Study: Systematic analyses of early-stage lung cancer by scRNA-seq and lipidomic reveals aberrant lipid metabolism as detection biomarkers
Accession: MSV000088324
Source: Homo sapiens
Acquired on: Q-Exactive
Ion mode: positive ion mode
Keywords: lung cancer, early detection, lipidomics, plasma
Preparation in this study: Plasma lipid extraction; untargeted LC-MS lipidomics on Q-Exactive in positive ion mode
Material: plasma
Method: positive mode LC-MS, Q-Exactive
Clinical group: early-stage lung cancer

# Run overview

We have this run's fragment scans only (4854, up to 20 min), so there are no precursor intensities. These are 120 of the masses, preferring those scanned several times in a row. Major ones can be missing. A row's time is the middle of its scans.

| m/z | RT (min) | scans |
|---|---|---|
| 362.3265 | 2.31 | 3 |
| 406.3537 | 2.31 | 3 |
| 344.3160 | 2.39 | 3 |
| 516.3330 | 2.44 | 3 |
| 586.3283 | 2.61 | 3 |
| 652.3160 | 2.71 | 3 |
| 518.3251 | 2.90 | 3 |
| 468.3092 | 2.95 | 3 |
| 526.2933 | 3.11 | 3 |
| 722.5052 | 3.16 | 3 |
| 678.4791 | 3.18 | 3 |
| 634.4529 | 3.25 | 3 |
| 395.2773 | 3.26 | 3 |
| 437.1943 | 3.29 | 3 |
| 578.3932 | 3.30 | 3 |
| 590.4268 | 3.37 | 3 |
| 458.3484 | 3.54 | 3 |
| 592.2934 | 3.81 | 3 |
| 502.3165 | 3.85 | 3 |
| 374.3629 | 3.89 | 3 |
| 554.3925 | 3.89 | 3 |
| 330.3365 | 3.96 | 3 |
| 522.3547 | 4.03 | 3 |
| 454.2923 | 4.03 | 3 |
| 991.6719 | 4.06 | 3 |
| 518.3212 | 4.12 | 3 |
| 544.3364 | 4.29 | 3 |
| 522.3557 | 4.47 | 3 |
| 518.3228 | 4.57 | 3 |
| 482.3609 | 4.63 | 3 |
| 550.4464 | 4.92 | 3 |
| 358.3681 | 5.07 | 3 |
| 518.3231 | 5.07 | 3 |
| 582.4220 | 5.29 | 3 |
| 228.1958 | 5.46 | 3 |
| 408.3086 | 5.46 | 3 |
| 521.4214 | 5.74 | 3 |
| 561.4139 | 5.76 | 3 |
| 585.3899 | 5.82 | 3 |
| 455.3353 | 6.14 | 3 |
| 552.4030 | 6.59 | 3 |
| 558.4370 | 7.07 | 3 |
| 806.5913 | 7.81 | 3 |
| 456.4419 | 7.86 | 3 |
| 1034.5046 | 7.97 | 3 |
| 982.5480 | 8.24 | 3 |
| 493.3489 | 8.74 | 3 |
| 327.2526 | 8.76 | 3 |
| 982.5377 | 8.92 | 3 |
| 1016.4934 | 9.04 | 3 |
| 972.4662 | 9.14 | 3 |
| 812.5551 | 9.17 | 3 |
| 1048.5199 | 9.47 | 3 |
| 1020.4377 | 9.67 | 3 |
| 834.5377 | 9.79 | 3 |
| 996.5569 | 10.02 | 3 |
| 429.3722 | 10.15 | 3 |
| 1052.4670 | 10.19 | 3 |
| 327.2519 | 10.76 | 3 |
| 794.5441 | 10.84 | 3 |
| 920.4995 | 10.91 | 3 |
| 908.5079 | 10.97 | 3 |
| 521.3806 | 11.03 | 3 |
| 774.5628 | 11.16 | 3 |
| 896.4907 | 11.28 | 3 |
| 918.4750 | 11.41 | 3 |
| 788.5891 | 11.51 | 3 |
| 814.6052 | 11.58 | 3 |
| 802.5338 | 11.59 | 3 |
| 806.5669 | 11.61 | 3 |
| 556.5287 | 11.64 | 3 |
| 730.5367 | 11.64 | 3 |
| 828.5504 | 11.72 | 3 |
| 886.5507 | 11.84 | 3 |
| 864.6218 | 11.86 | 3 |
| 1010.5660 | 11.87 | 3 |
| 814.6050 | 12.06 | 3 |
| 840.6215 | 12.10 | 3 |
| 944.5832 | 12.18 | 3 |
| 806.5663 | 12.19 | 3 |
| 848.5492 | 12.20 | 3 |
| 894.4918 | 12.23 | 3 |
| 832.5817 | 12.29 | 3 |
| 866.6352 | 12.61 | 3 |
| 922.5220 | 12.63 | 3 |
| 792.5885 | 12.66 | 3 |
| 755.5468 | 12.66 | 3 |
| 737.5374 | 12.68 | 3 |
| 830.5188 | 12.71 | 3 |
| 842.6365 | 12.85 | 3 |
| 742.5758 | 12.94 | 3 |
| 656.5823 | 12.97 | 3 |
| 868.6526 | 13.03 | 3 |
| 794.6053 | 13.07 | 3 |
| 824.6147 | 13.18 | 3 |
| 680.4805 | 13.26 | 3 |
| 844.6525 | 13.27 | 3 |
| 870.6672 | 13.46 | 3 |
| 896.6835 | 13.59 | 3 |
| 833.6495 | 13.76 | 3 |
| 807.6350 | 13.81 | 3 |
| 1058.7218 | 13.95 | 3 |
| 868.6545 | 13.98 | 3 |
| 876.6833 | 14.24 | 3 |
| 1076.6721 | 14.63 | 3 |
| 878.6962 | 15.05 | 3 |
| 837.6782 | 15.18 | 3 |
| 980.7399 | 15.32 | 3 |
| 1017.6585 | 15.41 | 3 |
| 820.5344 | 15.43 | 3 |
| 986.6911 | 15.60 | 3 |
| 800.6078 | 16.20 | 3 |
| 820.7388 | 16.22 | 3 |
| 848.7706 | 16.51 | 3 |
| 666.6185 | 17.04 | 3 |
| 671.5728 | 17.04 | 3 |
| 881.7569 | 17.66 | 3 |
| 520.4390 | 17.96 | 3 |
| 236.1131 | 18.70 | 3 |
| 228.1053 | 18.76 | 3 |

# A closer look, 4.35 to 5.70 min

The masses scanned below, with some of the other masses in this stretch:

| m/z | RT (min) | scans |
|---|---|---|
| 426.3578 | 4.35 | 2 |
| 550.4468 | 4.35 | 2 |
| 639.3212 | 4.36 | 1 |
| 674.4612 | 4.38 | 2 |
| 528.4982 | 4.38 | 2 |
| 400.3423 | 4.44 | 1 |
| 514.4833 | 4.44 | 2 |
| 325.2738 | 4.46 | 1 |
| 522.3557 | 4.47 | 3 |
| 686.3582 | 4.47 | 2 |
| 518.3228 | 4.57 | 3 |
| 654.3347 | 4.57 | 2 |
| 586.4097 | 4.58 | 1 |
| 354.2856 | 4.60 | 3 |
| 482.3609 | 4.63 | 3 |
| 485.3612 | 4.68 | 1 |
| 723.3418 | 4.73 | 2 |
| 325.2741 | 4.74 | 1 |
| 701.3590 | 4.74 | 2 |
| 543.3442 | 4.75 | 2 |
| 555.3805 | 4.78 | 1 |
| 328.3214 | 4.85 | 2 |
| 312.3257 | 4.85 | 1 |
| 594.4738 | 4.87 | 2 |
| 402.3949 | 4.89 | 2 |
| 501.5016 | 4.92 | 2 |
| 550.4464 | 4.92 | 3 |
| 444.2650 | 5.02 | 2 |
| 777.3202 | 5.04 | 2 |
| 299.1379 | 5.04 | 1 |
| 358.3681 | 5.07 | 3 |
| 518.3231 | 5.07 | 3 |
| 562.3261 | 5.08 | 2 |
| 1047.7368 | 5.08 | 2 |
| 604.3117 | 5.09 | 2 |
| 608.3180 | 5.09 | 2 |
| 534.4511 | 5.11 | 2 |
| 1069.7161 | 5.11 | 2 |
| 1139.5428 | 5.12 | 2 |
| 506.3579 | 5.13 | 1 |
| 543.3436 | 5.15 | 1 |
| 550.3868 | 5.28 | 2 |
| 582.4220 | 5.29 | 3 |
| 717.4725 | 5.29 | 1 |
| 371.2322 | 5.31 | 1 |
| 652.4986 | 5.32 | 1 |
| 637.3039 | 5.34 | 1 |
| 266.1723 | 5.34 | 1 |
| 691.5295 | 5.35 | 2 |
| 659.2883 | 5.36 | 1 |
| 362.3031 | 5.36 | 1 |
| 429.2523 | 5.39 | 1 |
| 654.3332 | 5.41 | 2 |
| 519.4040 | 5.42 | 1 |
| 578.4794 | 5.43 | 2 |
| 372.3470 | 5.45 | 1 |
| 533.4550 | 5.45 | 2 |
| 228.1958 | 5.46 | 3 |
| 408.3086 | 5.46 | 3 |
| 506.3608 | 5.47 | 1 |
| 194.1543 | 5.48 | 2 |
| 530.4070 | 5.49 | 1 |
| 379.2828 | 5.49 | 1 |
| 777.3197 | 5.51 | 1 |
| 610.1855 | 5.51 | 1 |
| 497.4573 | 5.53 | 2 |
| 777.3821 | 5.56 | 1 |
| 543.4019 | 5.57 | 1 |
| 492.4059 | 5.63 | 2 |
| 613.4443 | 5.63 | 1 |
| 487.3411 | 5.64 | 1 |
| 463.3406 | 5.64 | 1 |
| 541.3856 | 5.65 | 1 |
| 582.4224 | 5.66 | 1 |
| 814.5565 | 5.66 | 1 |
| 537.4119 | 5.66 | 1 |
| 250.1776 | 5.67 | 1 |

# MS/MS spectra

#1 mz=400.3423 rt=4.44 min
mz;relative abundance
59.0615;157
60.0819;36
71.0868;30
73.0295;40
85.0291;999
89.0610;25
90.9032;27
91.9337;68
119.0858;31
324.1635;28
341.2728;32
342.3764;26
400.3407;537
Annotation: CAR 16:0, C23H45NO4, [M+H]+; acylcarnitine by its class-specific fragments.
Annotated peaks:
73.0295 C3H5O2+
85.0291 C4H5O2+
400.3407 C23H46NO4+ (precursor)

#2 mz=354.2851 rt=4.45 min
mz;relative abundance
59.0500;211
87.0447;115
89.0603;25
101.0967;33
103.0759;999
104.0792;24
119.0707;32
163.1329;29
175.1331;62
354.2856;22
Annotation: Ion C17H40NO6+, likely [M+NH4]+ of C17H36O6; structure open. Confidence 0.95.
Annotated peaks:
59.0500 C3H7O+
87.0447 C4H7O2+
103.0759 C5H11O2+
175.1331 C9H19O3+
354.2856 C17H40NO6+ (precursor)
Structure candidates for C17H36O6 [M+NH4]+, most likely first:
CCCCOCCOCCOCOCCOCCOCCCC (42%)
not listed (58%)

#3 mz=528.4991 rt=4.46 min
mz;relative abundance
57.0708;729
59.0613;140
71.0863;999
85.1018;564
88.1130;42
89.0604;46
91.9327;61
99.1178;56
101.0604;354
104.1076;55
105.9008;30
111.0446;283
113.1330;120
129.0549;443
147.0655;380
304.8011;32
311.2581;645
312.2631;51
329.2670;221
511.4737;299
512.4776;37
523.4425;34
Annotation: Ion C32H66NO4+, likely [M+NH4]+ of C32H62O4; structure open. Confidence 0.99. Class: Fatty Acyls.
Annotated peaks:
57.0708 C4H9+
71.0863 C5H11+
85.1018 C6H13+
99.1178 C7H15+
101.0604 C5H9O2+
111.0446 C6H7O2+
113.1330 C8H17+
129.0549 C6H9O3+
147.0655 C6H11O4+
511.4737 C32H63O4+ loss of NH3
Structure candidates for C32H62O4 [M+NH4]+, most likely first:
bis(11-methyldodecyl) hexanedioate, CC(C)CCCCCCCCCCOC(=O)CCCCC(=O)OCCCCCCCCCCC(C)C (23%)
ditridecyl hexanedioate, CCCCCCCCCCCCCOC(=O)CCCCC(=O)OCCCCCCCCCCCCC (6%)
bis(3-butylnonyl) hexanedioate, CCCCCCC(CCCC)CCOC(=O)CCCCC(=O)OCCC(CCCC)CCCCCC (5%)
not listed (66%)

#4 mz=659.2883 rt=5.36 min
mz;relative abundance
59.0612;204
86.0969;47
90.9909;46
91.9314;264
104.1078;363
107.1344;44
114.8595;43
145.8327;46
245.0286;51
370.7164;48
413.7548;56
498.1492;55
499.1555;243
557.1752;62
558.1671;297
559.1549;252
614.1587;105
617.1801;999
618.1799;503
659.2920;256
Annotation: Ion formula probably C33H50NaO8P2+. Another ion of the same compound would help confirm this. Much of the strong signal is not assigned to this ion.

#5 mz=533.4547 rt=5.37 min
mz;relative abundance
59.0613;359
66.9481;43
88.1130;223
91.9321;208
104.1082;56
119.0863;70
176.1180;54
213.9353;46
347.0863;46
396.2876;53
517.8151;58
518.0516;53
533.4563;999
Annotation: Composition C32H62NaO4+; not identified further. Another ion of the same compound would help confirm this.

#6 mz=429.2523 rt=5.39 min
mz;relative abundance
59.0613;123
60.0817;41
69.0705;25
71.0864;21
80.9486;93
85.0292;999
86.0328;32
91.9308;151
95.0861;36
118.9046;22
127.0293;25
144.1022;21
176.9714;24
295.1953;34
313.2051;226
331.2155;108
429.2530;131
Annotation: Small ions: 85.0292 C4H5O2+, 59.0613 C2H7N2+. Possible markers: 85.0292 (the acylcarnitine marker).

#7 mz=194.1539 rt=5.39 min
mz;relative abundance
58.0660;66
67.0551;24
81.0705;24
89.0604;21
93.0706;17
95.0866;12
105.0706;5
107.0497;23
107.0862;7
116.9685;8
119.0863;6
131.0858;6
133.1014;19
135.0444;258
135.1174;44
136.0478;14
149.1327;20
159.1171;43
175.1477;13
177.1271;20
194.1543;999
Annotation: Ion C12H20NO+, likely [M+H]+ of C12H19NO; structure open.

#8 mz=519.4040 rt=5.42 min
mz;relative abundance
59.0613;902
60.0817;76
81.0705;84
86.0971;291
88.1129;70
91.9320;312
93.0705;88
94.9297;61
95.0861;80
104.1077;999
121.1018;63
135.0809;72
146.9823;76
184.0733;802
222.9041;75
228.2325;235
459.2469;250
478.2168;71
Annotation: Small ions: 121.1018 C9H13+, 104.1077 C5H14NO+, 95.0861 C7H11+, 93.0705 C7H9+, 88.1129 C5H14N+, 86.0971 C5H12N+, 81.0705 C6H9+, 60.0817 C3H10N+, 59.0613 C2H7N2+. Possible markers: 104.1077 (choline).

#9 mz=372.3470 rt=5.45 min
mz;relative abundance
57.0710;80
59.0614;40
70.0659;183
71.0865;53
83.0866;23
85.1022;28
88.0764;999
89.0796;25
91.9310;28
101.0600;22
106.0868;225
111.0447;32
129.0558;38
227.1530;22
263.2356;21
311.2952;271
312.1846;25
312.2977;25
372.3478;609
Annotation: Ion C22H46NO3+, likely [M+H]+ of C22H45NO3; structure open. Confidence 0.88.
Annotated peaks:
57.0710 C4H9+
70.0659 C4H8N+
71.0865 C5H11+
88.0764 C4H10NO+
106.0868 C4H12NO2+
311.2952 C20H39O2+ loss of C2H7NO
372.3478 C22H46NO3+ (precursor)

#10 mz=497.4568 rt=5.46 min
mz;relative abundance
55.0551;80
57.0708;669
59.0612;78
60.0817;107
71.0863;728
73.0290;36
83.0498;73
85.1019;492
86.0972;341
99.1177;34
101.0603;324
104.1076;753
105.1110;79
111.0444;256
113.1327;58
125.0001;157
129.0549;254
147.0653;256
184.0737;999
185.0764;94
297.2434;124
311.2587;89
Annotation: Small ions: 113.1327 C8H17+, 104.1076 C5H14NO+, 86.0972 C5H12N+, 85.1019 C6H13+, 71.0863 C5H11+, 60.0817 C3H10N+, 59.0612 C2H7N2+, 57.0708 C4H9+, 55.0551 C4H7+. Possible markers: 104.1076 (choline).

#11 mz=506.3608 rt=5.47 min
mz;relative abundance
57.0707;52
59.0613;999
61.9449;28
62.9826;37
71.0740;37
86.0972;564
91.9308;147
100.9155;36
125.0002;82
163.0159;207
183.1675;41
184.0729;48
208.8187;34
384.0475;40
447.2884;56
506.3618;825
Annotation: Ion formula probably C26H53NO6P+. This scan alone may not settle the call.

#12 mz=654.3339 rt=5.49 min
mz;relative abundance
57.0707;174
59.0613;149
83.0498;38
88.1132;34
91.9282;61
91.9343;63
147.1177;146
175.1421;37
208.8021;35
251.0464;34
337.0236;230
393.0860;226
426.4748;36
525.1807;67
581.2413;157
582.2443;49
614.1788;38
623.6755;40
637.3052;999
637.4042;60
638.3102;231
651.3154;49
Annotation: Tentatively CC(C)(C)c1ccc(OP2(=O)OCC3(CO2)COP(=O)(Oc2ccc(C(C)(C)C)cc2C(C)(C)C)OC3)c(C(C)(C)C)c1 (C33H50O8P2, [M+NH4]+). Confidence 0.60.
Annotated peaks:
57.0707 C4H9+
147.1177 C11H15+
393.0860 C15H23O8P2+
525.1807 C25H35O8P2+
581.2413 C29H43O8P2+ loss of C4H11N
637.3052 C33H51O8P2+ loss of NH3
Structure candidates for C33H50O8P2 [M+NH4]+, most likely first:
CC(C)(C)c1ccc(OP2(=O)OCC3(CO2)COP(=O)(Oc2ccc(C(C)(C)C)cc2C(C)(C)C)OC3)c(C(C)(C)C)c1 (60%)
not listed (40%)

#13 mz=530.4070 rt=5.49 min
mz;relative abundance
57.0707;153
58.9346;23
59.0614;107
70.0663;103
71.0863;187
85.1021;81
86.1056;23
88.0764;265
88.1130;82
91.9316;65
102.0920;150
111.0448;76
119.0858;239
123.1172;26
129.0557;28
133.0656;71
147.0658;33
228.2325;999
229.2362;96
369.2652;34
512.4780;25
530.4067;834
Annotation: Ranked ion formulas (unconfirmed): C29H56NO7+ 0.40. Small ions: 119.0858 C9H11+, 88.1130 C5H14N+, 88.0764 C4H10NO+, 85.1021 C6H13+, 71.0863 C5H11+, 70.0663 C4H8N+, 59.0614 C2H7N2+, 57.0707 C4H9+.

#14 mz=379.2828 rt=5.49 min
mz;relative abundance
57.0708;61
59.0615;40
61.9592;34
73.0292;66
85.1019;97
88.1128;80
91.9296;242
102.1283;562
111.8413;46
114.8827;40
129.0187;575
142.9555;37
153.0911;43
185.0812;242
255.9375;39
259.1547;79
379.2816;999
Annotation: Small ions: 102.1283 C6H16N+, 88.1128 C5H14N+, 85.1019 C6H13+, 73.0292 C3H5O2+, 59.0615 C2H7N2+, 57.0708 C4H9+.

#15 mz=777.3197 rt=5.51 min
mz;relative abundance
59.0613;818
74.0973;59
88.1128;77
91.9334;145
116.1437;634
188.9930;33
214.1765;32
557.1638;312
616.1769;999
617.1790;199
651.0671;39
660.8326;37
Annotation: Small ions: 116.1437 C7H18N+, 88.1128 C5H14N+, 74.0973 C4H12N+, 59.0613 C2H7N2+.

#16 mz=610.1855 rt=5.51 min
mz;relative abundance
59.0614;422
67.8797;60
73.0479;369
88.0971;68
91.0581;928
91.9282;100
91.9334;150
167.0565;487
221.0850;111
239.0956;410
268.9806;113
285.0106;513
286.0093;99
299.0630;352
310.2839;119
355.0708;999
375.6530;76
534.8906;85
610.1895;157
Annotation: Likely siloxane background ion. Confidence 0.95.

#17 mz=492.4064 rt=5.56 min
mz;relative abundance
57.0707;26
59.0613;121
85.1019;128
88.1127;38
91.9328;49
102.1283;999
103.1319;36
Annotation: Ion formula probably C30H54NO4+. Confidence 0.81.
Annotated peaks:
85.1019 C6H13+

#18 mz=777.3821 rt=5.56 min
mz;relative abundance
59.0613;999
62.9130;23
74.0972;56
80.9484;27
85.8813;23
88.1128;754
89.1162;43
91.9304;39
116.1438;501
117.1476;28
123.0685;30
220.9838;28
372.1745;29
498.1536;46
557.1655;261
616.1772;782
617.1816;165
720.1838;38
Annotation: Small ions: 116.1438 C7H18N+, 88.1128 C5H14N+, 74.0972 C4H12N+, 59.0613 C2H7N2+.

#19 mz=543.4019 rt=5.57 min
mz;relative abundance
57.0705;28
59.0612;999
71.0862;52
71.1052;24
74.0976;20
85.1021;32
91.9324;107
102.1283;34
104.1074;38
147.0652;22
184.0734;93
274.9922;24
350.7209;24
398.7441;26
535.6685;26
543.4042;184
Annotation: Ion formula probably C29H55N2O7+. Another ion of the same compound would help confirm this. Confidence 0.58.
Annotated peaks:
59.0612 C2H7N2+
71.0862 C5H11+
543.4042 C29H55N2O7+ (precursor)

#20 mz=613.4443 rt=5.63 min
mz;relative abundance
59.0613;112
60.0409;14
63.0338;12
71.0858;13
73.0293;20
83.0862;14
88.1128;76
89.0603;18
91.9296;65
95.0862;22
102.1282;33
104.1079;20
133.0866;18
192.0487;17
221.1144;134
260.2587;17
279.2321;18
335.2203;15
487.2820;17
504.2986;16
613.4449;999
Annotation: Small ions: 104.1079 C5H14NO+, 102.1282 C6H16N+, 95.0862 C7H11+, 89.0603 C4H9O2+, 88.1128 C5H14N+, 83.0862 C6H11+, 73.0293 C3H5O2+, 71.0858 C5H11+, 59.0613 C2H7N2+. Possible markers: 104.1079 (choline).

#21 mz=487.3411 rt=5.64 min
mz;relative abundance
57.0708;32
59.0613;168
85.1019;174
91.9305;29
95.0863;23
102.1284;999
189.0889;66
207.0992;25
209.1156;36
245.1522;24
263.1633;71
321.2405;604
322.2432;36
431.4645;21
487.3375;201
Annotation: Small ions: 102.1284 C6H16N+, 85.1019 C6H13+, 59.0613 C2H7N2+.

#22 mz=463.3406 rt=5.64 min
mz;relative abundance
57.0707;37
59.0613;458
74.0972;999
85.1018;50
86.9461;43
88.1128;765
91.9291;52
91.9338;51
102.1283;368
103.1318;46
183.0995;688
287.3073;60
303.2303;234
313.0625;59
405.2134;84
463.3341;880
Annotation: Small ions: 102.1283 C6H16N+, 88.1128 C5H14N+, 74.0972 C4H12N+, 59.0613 C2H7N2+.

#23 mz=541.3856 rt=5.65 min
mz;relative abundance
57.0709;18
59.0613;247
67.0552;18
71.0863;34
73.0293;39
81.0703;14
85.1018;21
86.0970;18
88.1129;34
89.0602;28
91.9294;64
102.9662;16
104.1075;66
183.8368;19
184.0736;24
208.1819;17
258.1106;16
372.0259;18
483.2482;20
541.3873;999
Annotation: Small ions: 104.1075 C5H14NO+, 89.0602 C4H9O2+, 88.1129 C5H14N+, 86.0970 C5H12N+, 85.1018 C6H13+, 81.0703 C6H9+, 73.0293 C3H5O2+, 71.0863 C5H11+, 67.0552 C5H7+, 59.0613 C2H7N2+, 57.0709 C4H9+. Possible markers: 104.1075 (choline).

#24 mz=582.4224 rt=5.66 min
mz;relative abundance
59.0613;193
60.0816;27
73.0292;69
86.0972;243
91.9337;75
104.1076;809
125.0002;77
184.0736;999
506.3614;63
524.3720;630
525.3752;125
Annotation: Small ions: 104.1076 C5H14NO+, 86.0972 C5H12N+, 73.0292 C3H5O2+, 59.0613 C2H7N2+. Possible markers: 104.1076 (choline).

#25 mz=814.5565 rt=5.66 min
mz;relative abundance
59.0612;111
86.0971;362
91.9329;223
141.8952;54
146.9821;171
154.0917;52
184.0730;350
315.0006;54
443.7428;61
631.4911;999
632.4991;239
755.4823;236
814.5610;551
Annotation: Probably PC 34:1;O2, C42H82NO10P, as [M+Na]+. Confidence 0.78.
Annotated peaks:
86.0971 C5H12N+
146.9821 C2H5NaO4P+
755.4823 C39H73NaO10P+ loss of C3H9N
814.5610 C42H82NNaO10P+ (precursor)

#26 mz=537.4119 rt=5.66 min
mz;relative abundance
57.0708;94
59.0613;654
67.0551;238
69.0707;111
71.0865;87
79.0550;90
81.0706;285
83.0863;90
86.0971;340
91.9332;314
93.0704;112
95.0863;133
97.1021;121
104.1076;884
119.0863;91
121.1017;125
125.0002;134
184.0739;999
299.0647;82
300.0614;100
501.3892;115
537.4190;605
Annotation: Tentatively the lipid LPC O-20:1 (C28H58NO6P, [M+H]+). The selected precursor is its M+1 isotope peak. Confidence 0.53.

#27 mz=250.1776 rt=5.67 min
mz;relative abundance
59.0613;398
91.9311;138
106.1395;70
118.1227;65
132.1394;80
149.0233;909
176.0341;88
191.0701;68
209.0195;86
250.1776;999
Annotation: Composition C13H25NNaO2+; not identified further. Another ion of the same compound would help confirm this. Much of the strong signal is not assigned to this ion.

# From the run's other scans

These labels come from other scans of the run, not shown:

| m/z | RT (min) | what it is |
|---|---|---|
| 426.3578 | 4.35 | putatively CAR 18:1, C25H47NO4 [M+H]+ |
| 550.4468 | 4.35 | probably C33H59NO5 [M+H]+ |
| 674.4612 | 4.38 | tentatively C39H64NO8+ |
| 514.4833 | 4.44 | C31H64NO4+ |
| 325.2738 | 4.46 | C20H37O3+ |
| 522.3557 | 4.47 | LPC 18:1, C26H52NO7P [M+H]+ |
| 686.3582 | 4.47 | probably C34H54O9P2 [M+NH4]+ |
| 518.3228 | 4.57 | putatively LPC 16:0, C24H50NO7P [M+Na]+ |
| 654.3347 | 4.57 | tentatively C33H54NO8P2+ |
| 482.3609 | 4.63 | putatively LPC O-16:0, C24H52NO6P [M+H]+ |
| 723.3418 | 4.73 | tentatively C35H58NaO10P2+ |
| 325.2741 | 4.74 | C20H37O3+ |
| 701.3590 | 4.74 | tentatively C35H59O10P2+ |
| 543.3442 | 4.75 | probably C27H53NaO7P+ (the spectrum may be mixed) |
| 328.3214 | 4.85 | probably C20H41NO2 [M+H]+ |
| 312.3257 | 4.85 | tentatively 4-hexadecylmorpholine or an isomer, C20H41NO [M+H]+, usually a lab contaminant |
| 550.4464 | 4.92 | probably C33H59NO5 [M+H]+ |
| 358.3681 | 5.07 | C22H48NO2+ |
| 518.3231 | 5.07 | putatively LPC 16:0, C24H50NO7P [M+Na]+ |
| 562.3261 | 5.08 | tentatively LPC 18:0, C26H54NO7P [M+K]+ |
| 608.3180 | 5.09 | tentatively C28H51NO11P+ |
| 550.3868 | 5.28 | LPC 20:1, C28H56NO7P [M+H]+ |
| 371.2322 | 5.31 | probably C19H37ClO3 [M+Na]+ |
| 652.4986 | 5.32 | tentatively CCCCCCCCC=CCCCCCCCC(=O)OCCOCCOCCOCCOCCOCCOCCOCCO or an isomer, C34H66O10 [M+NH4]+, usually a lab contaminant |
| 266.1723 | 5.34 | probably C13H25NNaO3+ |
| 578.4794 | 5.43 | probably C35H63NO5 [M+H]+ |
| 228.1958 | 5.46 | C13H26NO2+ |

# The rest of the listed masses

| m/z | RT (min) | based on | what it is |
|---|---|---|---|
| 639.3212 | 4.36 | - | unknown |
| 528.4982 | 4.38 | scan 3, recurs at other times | probably C32H62O4 [M+NH4]+ (perhaps background, or a peak's tail) |
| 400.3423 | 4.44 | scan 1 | CAR 16:0, C23H45NO4 [M+H]+ |
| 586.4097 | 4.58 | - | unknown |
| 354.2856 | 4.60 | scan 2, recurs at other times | probably C17H36O6 [M+NH4]+ (perhaps background, or a peak's tail) |
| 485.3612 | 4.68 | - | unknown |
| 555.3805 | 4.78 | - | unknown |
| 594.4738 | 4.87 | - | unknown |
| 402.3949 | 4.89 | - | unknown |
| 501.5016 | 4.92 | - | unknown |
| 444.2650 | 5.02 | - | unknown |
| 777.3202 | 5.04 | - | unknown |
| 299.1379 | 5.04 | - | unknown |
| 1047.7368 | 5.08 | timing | probably [2M+H]+ of the molecule that gives 562.3261 (tentatively LPC 18:0) |
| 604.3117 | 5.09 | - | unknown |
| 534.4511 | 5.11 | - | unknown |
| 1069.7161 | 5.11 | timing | probably [2M+Na]+ of the molecule that gives 562.3261 (tentatively LPC 18:0) |
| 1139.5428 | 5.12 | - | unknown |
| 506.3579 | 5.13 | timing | probably [M+H-H2O]+ of the molecule that gives 562.3261 (tentatively LPC 18:0) |
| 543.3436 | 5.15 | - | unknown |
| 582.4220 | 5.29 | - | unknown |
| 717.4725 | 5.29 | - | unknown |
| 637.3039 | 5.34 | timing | probably [M+H]+ of the molecule that gives 654.3332 (C33H50O8P2), usually a lab contaminant |
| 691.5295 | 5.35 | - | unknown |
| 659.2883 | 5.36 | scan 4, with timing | probably [M+Na]+ of the molecule that gives 654.3332 (C33H50O8P2), usually a lab contaminant |
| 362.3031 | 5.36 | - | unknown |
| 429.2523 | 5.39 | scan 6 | unknown |
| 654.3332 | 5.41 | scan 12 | tentatively CC(C)(C)c1ccc(OP2(=O)OCC3(CO2)COP(=O)(Oc2ccc(C(C)(C)C)cc2C(C)(C)C)OC3)c(C(C)(C)C)c1, C33H50O8P2 [M+NH4]+, usually a lab contaminant |
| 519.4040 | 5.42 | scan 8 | unknown |
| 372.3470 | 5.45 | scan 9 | probably C22H45NO3 [M+H]+ |
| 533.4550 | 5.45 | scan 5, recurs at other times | probably C32H62NaO4+ (perhaps background, or a peak's tail) |
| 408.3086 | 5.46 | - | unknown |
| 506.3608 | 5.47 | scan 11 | tentatively C26H53NO6P+ |
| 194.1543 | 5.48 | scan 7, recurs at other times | probably C12H19NO [M+H]+ (perhaps background, or a peak's tail) |
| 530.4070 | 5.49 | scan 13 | unknown |
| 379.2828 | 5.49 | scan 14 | unknown |
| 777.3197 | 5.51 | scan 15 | unknown |
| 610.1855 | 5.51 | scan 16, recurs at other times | probably a siloxane background ion (perhaps background, or a peak's tail) |
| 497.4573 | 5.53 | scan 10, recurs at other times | unknown (perhaps background, or a peak's tail) |
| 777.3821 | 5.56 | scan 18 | unknown |
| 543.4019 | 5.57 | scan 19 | tentatively C29H55N2O7+ |
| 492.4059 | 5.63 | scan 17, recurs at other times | tentatively C30H54NO4+ (perhaps background, or a peak's tail) |
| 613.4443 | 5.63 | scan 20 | unknown |
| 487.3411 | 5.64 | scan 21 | unknown |
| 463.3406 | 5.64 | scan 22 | unknown |
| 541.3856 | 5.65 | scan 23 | unknown |
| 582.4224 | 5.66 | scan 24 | unknown |
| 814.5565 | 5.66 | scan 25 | likely PC 34:1;O2, C42H82NO10P [M+Na]+ |
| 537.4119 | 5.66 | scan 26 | perhaps an isotope peak of C28H59NO6P+ |
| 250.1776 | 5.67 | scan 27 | probably C13H25NNaO2+ (the spectrum may be mixed) |

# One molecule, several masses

- At 5.08 min, 4 masses probably come from one molecule, tentatively LPC 18:0 (C26H54NO7P): 562.3261 [M+K]+, 506.3579 [M+H-H2O]+, 1047.7368 [2M+H]+ and 1069.7161 [2M+Na]+.
- At 5.41 min, 3 masses probably come from one molecule, tentatively CC(C)(C)c1ccc(OP2(=O)OCC3(CO2)COP(=O)(Oc2ccc(C(C)(C)C)cc2C(C)(C)C)OC3)c(C(C)(C)C)c1 (C33H50O8P2), usually a lab contaminant: 654.3332 [M+NH4]+, 637.3039 [M+H]+ and 659.2883 [M+Na]+.